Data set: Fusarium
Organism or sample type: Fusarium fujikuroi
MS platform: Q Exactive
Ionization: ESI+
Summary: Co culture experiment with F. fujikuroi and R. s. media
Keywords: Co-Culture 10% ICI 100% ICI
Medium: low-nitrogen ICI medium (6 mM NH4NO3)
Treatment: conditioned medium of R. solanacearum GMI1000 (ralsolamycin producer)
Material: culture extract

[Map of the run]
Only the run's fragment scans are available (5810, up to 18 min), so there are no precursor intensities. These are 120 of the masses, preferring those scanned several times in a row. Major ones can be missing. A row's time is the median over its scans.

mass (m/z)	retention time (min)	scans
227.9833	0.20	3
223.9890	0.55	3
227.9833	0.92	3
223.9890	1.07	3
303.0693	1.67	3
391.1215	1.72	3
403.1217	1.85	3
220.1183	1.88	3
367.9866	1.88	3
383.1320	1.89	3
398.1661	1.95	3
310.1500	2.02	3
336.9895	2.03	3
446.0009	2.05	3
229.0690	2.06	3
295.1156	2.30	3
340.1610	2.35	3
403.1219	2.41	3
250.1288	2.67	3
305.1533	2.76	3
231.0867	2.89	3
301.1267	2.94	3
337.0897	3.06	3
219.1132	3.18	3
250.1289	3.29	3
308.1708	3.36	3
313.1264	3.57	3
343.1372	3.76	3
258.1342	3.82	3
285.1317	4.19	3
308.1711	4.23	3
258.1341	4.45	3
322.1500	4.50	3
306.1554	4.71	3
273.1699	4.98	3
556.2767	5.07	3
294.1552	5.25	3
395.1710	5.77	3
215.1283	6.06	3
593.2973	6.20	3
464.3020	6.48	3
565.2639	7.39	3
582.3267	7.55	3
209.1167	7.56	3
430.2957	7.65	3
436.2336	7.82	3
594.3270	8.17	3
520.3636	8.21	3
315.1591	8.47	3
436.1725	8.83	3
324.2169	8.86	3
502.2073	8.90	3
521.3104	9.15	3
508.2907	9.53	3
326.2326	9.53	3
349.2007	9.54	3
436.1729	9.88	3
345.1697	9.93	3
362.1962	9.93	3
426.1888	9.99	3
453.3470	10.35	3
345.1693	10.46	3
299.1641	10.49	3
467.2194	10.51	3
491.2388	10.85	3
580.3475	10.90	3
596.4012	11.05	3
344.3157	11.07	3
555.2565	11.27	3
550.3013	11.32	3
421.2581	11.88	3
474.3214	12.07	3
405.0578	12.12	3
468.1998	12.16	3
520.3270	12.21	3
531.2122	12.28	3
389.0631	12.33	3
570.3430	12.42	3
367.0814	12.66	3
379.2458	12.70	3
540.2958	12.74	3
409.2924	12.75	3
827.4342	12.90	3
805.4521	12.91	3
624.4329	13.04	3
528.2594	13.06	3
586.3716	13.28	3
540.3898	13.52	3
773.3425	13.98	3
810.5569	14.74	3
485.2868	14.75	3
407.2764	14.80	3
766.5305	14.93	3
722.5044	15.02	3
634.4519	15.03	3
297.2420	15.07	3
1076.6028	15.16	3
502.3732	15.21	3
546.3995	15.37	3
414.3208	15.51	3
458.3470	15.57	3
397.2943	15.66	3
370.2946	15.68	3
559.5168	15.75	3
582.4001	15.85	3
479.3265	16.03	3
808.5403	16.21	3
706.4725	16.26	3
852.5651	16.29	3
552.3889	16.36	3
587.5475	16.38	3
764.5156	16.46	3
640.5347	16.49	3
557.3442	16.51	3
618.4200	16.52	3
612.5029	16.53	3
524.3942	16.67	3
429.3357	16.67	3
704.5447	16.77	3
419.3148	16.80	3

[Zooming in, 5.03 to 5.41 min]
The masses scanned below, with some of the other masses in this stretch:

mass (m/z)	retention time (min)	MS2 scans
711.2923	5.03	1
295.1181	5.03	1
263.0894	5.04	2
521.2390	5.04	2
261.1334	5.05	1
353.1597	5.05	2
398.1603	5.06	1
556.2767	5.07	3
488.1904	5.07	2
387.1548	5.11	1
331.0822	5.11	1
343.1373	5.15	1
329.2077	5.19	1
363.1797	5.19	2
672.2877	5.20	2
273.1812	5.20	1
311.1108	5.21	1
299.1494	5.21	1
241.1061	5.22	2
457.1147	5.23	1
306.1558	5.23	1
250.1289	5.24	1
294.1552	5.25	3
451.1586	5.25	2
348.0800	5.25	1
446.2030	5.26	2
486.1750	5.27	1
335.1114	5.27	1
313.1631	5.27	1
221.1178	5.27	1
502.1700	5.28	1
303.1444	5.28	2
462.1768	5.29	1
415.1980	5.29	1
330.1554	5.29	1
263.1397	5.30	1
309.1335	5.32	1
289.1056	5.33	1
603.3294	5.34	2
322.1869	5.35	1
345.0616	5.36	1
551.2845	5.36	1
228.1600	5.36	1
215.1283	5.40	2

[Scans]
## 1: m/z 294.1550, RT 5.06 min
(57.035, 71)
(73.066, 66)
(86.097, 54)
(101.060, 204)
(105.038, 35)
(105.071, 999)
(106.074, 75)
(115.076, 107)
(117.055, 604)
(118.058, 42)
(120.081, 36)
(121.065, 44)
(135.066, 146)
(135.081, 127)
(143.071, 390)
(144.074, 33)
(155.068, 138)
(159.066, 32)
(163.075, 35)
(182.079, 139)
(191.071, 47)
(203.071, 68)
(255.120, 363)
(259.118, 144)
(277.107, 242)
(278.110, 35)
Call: Ion formula probably C12H24NO7+. This ion alone may not settle the call.
Peak formulas, by exact mass: 259.118 C12H19O6+ | 191.071 C11H11O3+ | 143.071 C7H11O3+ | 117.055 C5H9O3+ | 115.076 C6H11O2+ | 105.071 C8H9+ | 101.060 C5H9O2+ | 73.066 C4H9O+ | 57.035 C3H5O+

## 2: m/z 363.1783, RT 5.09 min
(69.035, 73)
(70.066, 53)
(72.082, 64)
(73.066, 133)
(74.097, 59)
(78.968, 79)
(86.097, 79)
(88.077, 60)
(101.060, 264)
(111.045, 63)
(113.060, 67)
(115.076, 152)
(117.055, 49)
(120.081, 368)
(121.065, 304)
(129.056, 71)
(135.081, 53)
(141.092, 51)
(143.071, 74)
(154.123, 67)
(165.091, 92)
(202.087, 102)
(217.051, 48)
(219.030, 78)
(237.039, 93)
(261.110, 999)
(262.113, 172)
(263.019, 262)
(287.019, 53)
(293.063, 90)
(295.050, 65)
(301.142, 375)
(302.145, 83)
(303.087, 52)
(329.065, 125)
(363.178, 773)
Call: By mass alone: 154.123 C9H16NO+, 143.071 C7H11O3+, 141.092 C8H13O2+, 129.056 C6H9O3+, 120.081 C8H10N+, 115.076 C6H11O2+, 113.060 C6H9O2+, 111.045 C6H7O2+, 101.060 C5H9O2+, 88.077 C4H10NO+, 86.097 C5H12N+, 74.097 C4H12N+, 73.066 C4H9O+, 72.082 C4H10N+, 69.035 C4H5O+. Commonly read as 120.081 (phenylalanine immonium), though other structures fit.

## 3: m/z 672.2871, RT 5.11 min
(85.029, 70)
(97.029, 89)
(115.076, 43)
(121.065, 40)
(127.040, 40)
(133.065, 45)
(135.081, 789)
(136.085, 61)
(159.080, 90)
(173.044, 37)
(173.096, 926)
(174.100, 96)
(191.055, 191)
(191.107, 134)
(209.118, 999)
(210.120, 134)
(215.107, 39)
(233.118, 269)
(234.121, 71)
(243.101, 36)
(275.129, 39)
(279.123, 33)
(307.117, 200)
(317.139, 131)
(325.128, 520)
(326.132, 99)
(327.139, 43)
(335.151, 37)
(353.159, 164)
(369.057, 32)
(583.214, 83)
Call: By mass alone: 97.029 C5H5O2+, 85.029 C4H5O2+.

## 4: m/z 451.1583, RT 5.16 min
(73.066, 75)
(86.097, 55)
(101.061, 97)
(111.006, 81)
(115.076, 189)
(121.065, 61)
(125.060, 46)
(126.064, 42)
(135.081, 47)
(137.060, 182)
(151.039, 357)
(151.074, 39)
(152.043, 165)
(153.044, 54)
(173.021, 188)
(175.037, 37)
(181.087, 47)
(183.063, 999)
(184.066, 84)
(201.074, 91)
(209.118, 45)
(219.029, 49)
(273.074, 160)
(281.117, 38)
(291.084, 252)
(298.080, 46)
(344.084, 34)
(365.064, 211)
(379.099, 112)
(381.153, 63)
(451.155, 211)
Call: Tentative formulas, best first: C21H22F3N4O4+ 0.12. By mass alone: 115.076 C6H11O2+, 101.061 C5H9O2+, 86.097 C5H12N+, 73.066 C4H9O+.

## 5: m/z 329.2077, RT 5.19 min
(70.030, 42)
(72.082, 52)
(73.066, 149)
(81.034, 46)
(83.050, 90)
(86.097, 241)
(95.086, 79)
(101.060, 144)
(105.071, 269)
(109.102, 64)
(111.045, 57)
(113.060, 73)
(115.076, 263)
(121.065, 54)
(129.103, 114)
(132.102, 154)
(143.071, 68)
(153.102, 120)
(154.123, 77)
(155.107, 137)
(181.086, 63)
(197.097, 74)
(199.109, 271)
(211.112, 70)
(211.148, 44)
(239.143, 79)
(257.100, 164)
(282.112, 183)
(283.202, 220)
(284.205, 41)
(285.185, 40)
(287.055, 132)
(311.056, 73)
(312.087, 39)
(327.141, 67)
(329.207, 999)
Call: Tentative formulas, best first: C16H29N2O5+ 0.71. If right, neutral C16H28N2O5, [M+H]+. Under C16H29N2O5+: fragment formulas: 283.202 C15H27N2O3+, 211.112 C15H15O+, 199.109 C9H15N2O3+, 197.097 C14H13O+, 181.086 C10H13O3+, 155.107 C9H15O2+, 154.123 C9H16NO+, 153.102 C8H13N2O+, 143.071 C7H11O3+, 132.102 C6H14NO2+, 129.103 C6H13N2O+, 115.076 C6H11O2+, 113.060 C6H9O2+, 111.045 C6H7O2+, 109.102 C8H13+, 105.071 C8H9+, 101.060 C5H9O2+, 95.086 C7H11+, 86.097 C5H12N+, 83.050 C5H7O+, 81.034 C5H5O+, 73.066 C4H9O+, 72.082 C4H10N+, 70.030 C3H4NO+.

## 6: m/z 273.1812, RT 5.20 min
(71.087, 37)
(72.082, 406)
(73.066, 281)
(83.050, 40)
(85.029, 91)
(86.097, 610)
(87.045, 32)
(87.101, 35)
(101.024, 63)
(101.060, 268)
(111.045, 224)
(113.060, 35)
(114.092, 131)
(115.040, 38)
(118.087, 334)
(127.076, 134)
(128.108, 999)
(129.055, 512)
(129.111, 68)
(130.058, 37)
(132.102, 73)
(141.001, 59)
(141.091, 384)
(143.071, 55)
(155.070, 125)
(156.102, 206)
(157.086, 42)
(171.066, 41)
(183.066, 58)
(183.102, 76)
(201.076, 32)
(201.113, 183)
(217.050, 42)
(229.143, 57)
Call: C13H25N2O4+; most likely C13H24N2O4 as [M+H]+. No structure assigned. Class: Carboxylic acids and derivatives.
Peak formulas, by exact mass: 229.143 C12H21O4+ | 201.113 C10H17O4+ | 183.102 C10H15O3+ | 171.066 C8H11O4+ | 157.086 C8H13O3+ | 156.102 C8H14NO2+ | 155.070 C8H11O3+ | 143.071 C7H11O3+ | 141.091 C8H13O2+ | 132.102 C6H14NO2+ | 129.055 C6H9O3+ | 128.108 C7H14NO+ | 127.076 C7H11O2+ | 118.087 C5H12NO2+ | 114.092 C6H12NO+ | 111.045 C6H7O2+ | 101.060 C5H9O2+ | 101.024 C4H5O3+ | 86.097 C5H12N+ | 85.029 C4H5O2+ | 73.066 C4H9O+ | 72.082 C4H10N+

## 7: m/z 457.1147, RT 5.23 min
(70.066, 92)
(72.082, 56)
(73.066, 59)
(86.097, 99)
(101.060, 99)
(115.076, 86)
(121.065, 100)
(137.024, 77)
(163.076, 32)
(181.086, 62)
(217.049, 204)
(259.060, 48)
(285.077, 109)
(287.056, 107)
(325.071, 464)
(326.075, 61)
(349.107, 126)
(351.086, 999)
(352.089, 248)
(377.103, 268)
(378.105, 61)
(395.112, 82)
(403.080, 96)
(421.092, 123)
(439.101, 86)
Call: By mass alone: 115.076 C6H11O2+, 101.060 C5H9O2+, 86.097 C5H12N+, 73.066 C4H9O+, 72.082 C4H10N+, 70.066 C4H8N+.

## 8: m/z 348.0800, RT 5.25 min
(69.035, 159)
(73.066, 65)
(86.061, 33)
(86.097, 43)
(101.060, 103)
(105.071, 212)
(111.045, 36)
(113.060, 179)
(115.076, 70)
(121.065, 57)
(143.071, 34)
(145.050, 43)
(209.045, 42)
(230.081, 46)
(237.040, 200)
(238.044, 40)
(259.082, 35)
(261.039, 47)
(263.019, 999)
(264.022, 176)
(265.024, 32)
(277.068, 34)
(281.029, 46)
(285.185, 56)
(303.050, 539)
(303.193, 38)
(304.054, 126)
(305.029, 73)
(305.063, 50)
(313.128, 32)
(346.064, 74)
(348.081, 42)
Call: Formula only (level 4): ion C16H15FN3O3S+; adduct uncertain.
Peak formulas, by exact mass: 348.081 precursor | 263.019 C13H8FO3S+ | 261.039 C14H10FO2S+ | 237.040 C12H10FO2S+ | 230.081 C13H12NO3+ | 209.045 C11H10FOS+ | 115.076 C6H11O2+ | 113.060 C6H9O2+ | 101.060 C5H9O2+ | 73.066 C4H9O+ | 69.035 C4H5O+

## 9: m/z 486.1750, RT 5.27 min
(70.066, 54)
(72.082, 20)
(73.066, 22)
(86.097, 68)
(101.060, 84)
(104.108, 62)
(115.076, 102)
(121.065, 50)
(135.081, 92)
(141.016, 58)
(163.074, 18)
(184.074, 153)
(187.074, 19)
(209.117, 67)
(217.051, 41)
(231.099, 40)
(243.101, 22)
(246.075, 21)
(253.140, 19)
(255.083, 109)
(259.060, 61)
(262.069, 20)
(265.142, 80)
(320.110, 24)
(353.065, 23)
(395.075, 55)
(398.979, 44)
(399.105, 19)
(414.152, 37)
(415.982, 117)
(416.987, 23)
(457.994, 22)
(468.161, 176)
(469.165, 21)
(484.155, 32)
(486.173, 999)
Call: By mass alone: 115.076 C6H11O2+, 104.108 C5H14NO+, 101.060 C5H9O2+, 86.097 C5H12N+, 73.066 C4H9O+, 72.082 C4H10N+, 70.066 C4H8N+. Commonly read as 104.108 (choline), 70.066 (proline immonium), though other structures fit.

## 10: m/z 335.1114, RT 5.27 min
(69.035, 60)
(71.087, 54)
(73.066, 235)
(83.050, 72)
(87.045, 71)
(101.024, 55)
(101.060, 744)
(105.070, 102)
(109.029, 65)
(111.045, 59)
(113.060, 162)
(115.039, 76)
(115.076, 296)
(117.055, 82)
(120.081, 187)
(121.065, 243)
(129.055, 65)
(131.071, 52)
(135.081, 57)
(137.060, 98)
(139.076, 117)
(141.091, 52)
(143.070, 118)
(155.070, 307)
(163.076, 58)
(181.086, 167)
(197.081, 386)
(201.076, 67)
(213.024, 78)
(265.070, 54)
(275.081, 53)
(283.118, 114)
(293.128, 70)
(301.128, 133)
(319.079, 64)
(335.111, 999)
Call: Tentative formulas, best first: C17H19O7+ 0.53. If right, neutral C17H18O7, [M+H]+. Under C17H19O7+: assigned product ions: 201.076 C9H13O5+, 197.081 C10H13O4+, 181.086 C10H13O3+, 163.076 C10H11O2+, 155.070 C8H11O3+, 143.070 C7H11O3+, 141.091 C8H13O2+, 139.076 C8H11O2+, 137.060 C8H9O2+, 131.071 C6H11O3+, 129.055 C6H9O3+, 117.055 C5H9O3+, 115.076 C6H11O2+, 115.039 C5H7O3+, 113.060 C6H9O2+, 111.045 C6H7O2+, 109.029 C6H5O2+, 105.070 C8H9+, 101.060 C5H9O2+, 101.024 C4H5O3+, 87.045 C4H7O2+, 83.050 C5H7O+, 73.066 C4H9O+, 71.087 C5H11+.

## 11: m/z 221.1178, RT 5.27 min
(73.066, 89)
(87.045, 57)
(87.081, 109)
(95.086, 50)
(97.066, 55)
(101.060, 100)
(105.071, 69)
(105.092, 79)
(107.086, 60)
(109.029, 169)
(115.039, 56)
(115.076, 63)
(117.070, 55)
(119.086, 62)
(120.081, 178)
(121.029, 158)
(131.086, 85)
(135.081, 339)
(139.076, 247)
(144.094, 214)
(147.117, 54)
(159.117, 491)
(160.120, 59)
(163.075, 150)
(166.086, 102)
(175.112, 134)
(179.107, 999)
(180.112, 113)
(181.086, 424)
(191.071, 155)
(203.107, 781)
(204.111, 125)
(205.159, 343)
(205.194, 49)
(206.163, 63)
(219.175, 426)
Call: Tentative formulas, best first: C13H17O3+ 0.89. Under C13H17O3+: fragments: 203.107 C13H15O2+, 191.071 C11H11O3+, 181.086 C10H13O3+, 179.107 C11H15O2+, 175.112 C12H15O+, 163.075 C10H11O2+, 159.117 C12H15+, 147.117 C11H15+, 139.076 C8H11O2+, 131.086 C10H11+, 121.029 C7H5O2+, 119.086 C9H11+, 117.070 C9H9+, 115.076 C6H11O2+, 115.039 C5H7O3+, 109.029 C6H5O2+, 107.086 C8H11+, 105.092 C5H13O2+, 105.071 C8H9+, 101.060 C5H9O2+, 97.066 C6H9O+, 95.086 C7H11+, 87.081 C5H11O+, 87.045 C4H7O2+, 73.066 C4H9O+. Precursor loses H2O to 203.107, C2H2O to 179.107, CH2O2 to 175.112.

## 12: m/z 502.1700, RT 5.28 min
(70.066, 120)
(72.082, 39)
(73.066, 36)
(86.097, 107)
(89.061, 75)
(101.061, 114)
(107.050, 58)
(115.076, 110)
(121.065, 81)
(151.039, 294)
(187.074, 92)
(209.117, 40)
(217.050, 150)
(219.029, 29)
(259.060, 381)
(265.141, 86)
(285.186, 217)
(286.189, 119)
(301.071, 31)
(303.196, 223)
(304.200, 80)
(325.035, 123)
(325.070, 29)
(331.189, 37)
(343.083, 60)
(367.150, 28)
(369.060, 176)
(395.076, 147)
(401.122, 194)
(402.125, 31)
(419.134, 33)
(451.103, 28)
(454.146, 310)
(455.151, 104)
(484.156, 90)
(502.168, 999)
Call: By mass alone: 115.076 C6H11O2+, 107.050 C7H7O+, 101.061 C5H9O2+, 89.061 C4H9O2+, 86.097 C5H12N+, 73.066 C4H9O+, 72.082 C4H10N+, 70.066 C4H8N+. Commonly read as 89.061 (polyethylene glycol unit), 86.097 (leucine or isoleucine immonium), 70.066 (proline immonium), though other structures fit.

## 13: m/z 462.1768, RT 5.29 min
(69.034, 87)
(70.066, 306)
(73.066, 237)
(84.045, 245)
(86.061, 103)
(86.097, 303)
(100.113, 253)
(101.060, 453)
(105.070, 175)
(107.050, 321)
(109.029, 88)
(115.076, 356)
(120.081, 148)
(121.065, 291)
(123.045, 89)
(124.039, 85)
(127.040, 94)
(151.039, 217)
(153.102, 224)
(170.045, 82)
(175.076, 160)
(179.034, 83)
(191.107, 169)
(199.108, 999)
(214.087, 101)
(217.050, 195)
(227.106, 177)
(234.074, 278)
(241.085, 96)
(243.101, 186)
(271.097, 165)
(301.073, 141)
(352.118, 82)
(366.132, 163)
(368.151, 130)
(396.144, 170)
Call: Ion formula probably C23H28NO9+. A better scan would help confirm this.
Peak formulas, by exact mass: 396.144 C22H22NO6+ | 368.151 C21H22NO5+ | 366.132 C18H22O8+• | 352.118 C20H18NO5+ | 301.073 C16H13O6+ | 271.097 C16H15O4+ | 243.101 C15H15O3+ | 241.085 C15H13O3+ | 227.106 C15H15O2+ | 217.050 C12H9O4+ | 214.087 C13H12NO2+ | 191.107 C12H15O2+ | 179.034 C9H7O4+ | 175.076 C11H11O2+ | 170.045 C7H8NO4+ | 151.039 C8H7O3+ | 127.040 C6H7O3+ | 124.039 C6H6NO2+ | 123.045 C7H7O2+ | 120.081 C8H10N+ | 115.076 C6H11O2+ | 109.029 C6H5O2+ | 107.050 C7H7O+ | 105.070 C8H9+ | 101.060 C5H9O2+ | 100.113 C6H14N+ | 86.097 C5H12N+ | 86.061 C4H8NO+ | 84.045 C4H6NO+ | 73.066 C4H9O+ | 70.066 C4H8N+ | 69.034 C4H5O+

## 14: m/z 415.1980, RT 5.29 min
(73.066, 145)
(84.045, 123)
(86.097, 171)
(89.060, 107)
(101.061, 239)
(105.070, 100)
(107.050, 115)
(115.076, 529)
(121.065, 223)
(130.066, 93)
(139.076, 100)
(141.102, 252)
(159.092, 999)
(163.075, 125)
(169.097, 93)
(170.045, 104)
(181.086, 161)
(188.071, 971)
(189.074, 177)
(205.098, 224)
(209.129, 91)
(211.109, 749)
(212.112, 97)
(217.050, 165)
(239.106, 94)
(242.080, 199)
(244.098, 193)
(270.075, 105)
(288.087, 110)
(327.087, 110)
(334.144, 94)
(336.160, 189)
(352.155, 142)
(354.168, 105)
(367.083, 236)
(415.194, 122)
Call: C21H27N4O5+; most likely C21H26N4O5 as [M+H]+. No structure assigned.
Peak formulas, by exact mass: 415.194 precursor | 354.168 C19H22N4O3+• | 327.087 C16H13N3O5+• | 288.087 C15H14NO5+ | 244.098 C14H14NO3+ | 242.080 C12H10N4O2+• | 217.050 C12H9O4+ | 211.109 C10H15N2O3+ | 209.129 C11H17N2O2+ | 205.098 C11H13N2O2+ | 188.071 C11H10NO2+ | 181.086 C10H13O3+ | 170.045 C7H8NO4+ | 169.097 C8H13N2O2+ | 163.075 C10H11O2+ | 159.092 C10H11N2+ | 141.102 C7H13N2O+ | 139.076 C8H11O2+ | 130.066 C9H8N+ | 115.076 C6H11O2+ | 107.050 C7H7O+ | 105.070 C8H9+ | 101.061 C5H9O2+ | 86.097 C5H12N+ | 84.045 C4H6NO+ | 73.066 C4H9O+

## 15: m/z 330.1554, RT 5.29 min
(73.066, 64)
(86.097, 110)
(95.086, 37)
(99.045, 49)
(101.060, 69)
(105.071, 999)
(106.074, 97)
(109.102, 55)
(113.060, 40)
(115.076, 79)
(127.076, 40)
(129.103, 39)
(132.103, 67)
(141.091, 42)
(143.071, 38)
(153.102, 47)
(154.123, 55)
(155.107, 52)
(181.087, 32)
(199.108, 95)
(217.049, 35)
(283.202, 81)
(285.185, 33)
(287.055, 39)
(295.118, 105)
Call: By mass alone: 132.103 C6H14NO2+, 115.076 C6H11O2+, 109.102 C8H13+, 105.071 C8H9+, 101.060 C5H9O2+, 86.097 C5H12N+, 73.066 C4H9O+.

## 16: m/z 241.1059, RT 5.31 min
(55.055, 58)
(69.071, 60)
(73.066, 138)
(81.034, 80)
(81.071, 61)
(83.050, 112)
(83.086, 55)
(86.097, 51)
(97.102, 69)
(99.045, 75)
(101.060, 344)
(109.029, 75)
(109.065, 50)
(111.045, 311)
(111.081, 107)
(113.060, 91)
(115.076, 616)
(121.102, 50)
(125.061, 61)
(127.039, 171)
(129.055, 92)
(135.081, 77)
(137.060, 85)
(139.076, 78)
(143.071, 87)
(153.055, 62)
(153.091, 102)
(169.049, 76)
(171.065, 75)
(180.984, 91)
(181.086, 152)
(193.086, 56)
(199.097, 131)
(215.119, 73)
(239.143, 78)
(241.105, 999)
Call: Tentative formulas, best first: C12H17O5+ 0.37. Precursor loses C2H2O to 199.097, C2H4O2 to 181.086. By mass alone: 143.071 C7H11O3+, 129.055 C6H9O3+, 127.039 C6H7O3+, 125.061 C7H9O2+, 115.076 C6H11O2+, 113.060 C6H9O2+, 111.081 C7H11O+, 111.045 C6H7O2+, 109.065 C7H9O+, 109.029 C6H5O2+, 101.060 C5H9O2+, 99.045 C5H7O2+, 97.102 C7H13+, 86.097 C5H12N+, 83.086 C6H11+, 83.050 C5H7O+, 81.071 C6H9+, 73.066 C4H9O+, 69.071 C5H9+.

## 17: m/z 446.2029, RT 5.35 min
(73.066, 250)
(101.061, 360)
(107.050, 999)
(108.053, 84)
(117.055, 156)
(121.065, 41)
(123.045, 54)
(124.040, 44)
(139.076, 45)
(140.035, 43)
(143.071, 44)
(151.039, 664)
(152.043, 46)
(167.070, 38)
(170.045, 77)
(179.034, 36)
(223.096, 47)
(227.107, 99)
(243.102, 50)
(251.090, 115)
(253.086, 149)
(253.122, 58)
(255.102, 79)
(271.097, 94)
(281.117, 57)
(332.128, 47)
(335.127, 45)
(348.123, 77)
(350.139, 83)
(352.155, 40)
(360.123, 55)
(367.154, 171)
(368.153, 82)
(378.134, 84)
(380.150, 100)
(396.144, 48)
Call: By mass alone: 123.045 C7H7O2+, 117.055 C5H9O3+, 107.050 C7H7O+, 101.061 C5H9O2+, 73.066 C4H9O+.

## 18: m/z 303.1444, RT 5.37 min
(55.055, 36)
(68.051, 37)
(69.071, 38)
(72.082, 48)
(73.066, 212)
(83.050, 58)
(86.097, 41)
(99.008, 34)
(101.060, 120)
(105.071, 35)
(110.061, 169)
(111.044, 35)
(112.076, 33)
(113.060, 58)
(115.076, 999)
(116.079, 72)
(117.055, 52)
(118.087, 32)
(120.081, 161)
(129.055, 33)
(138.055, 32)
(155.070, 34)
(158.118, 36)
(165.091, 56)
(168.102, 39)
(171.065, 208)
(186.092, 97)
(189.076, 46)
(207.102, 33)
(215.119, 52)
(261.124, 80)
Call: Tentative formulas, best first: C15H19N4O3+ 0.22. By mass alone: 120.081 C8H10N+, 117.055 C5H9O3+, 115.076 C6H11O2+, 113.060 C6H9O2+, 110.061 C6H8NO+, 101.060 C5H9O2+, 83.050 C5H7O+, 73.066 C4H9O+. Commonly read as 120.081 (phenylalanine immonium), though other structures fit.

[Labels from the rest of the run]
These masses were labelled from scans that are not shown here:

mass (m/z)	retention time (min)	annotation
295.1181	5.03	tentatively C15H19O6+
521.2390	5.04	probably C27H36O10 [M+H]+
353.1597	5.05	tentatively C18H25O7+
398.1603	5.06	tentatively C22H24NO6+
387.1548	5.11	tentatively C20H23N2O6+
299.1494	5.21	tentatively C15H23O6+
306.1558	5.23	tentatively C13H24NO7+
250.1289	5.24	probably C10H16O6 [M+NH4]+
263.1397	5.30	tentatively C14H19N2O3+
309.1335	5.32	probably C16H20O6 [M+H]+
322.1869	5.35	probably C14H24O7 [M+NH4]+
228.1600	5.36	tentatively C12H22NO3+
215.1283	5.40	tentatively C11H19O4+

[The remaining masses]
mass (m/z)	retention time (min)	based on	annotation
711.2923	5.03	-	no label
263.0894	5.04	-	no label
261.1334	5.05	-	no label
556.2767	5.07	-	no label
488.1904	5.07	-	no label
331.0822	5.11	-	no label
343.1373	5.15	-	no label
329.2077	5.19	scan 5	no label
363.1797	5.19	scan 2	no label
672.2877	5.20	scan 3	no label
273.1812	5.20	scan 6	probably C13H24N2O4 [M+H]+
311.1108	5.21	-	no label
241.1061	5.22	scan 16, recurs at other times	no label (perhaps background, or a peak's tail)
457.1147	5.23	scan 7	no label
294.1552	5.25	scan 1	tentatively C12H24NO7+
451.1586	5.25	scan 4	no label
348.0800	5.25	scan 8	C16H15FN3O3S+
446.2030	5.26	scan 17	no label
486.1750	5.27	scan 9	no label
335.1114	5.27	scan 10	no label
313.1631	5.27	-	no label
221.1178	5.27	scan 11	no label
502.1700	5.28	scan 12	no label
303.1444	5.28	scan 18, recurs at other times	no label (perhaps background, or a peak's tail)
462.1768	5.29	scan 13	tentatively C23H28NO9+
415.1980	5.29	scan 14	probably C21H26N4O5 [M+H]+
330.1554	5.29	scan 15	no label
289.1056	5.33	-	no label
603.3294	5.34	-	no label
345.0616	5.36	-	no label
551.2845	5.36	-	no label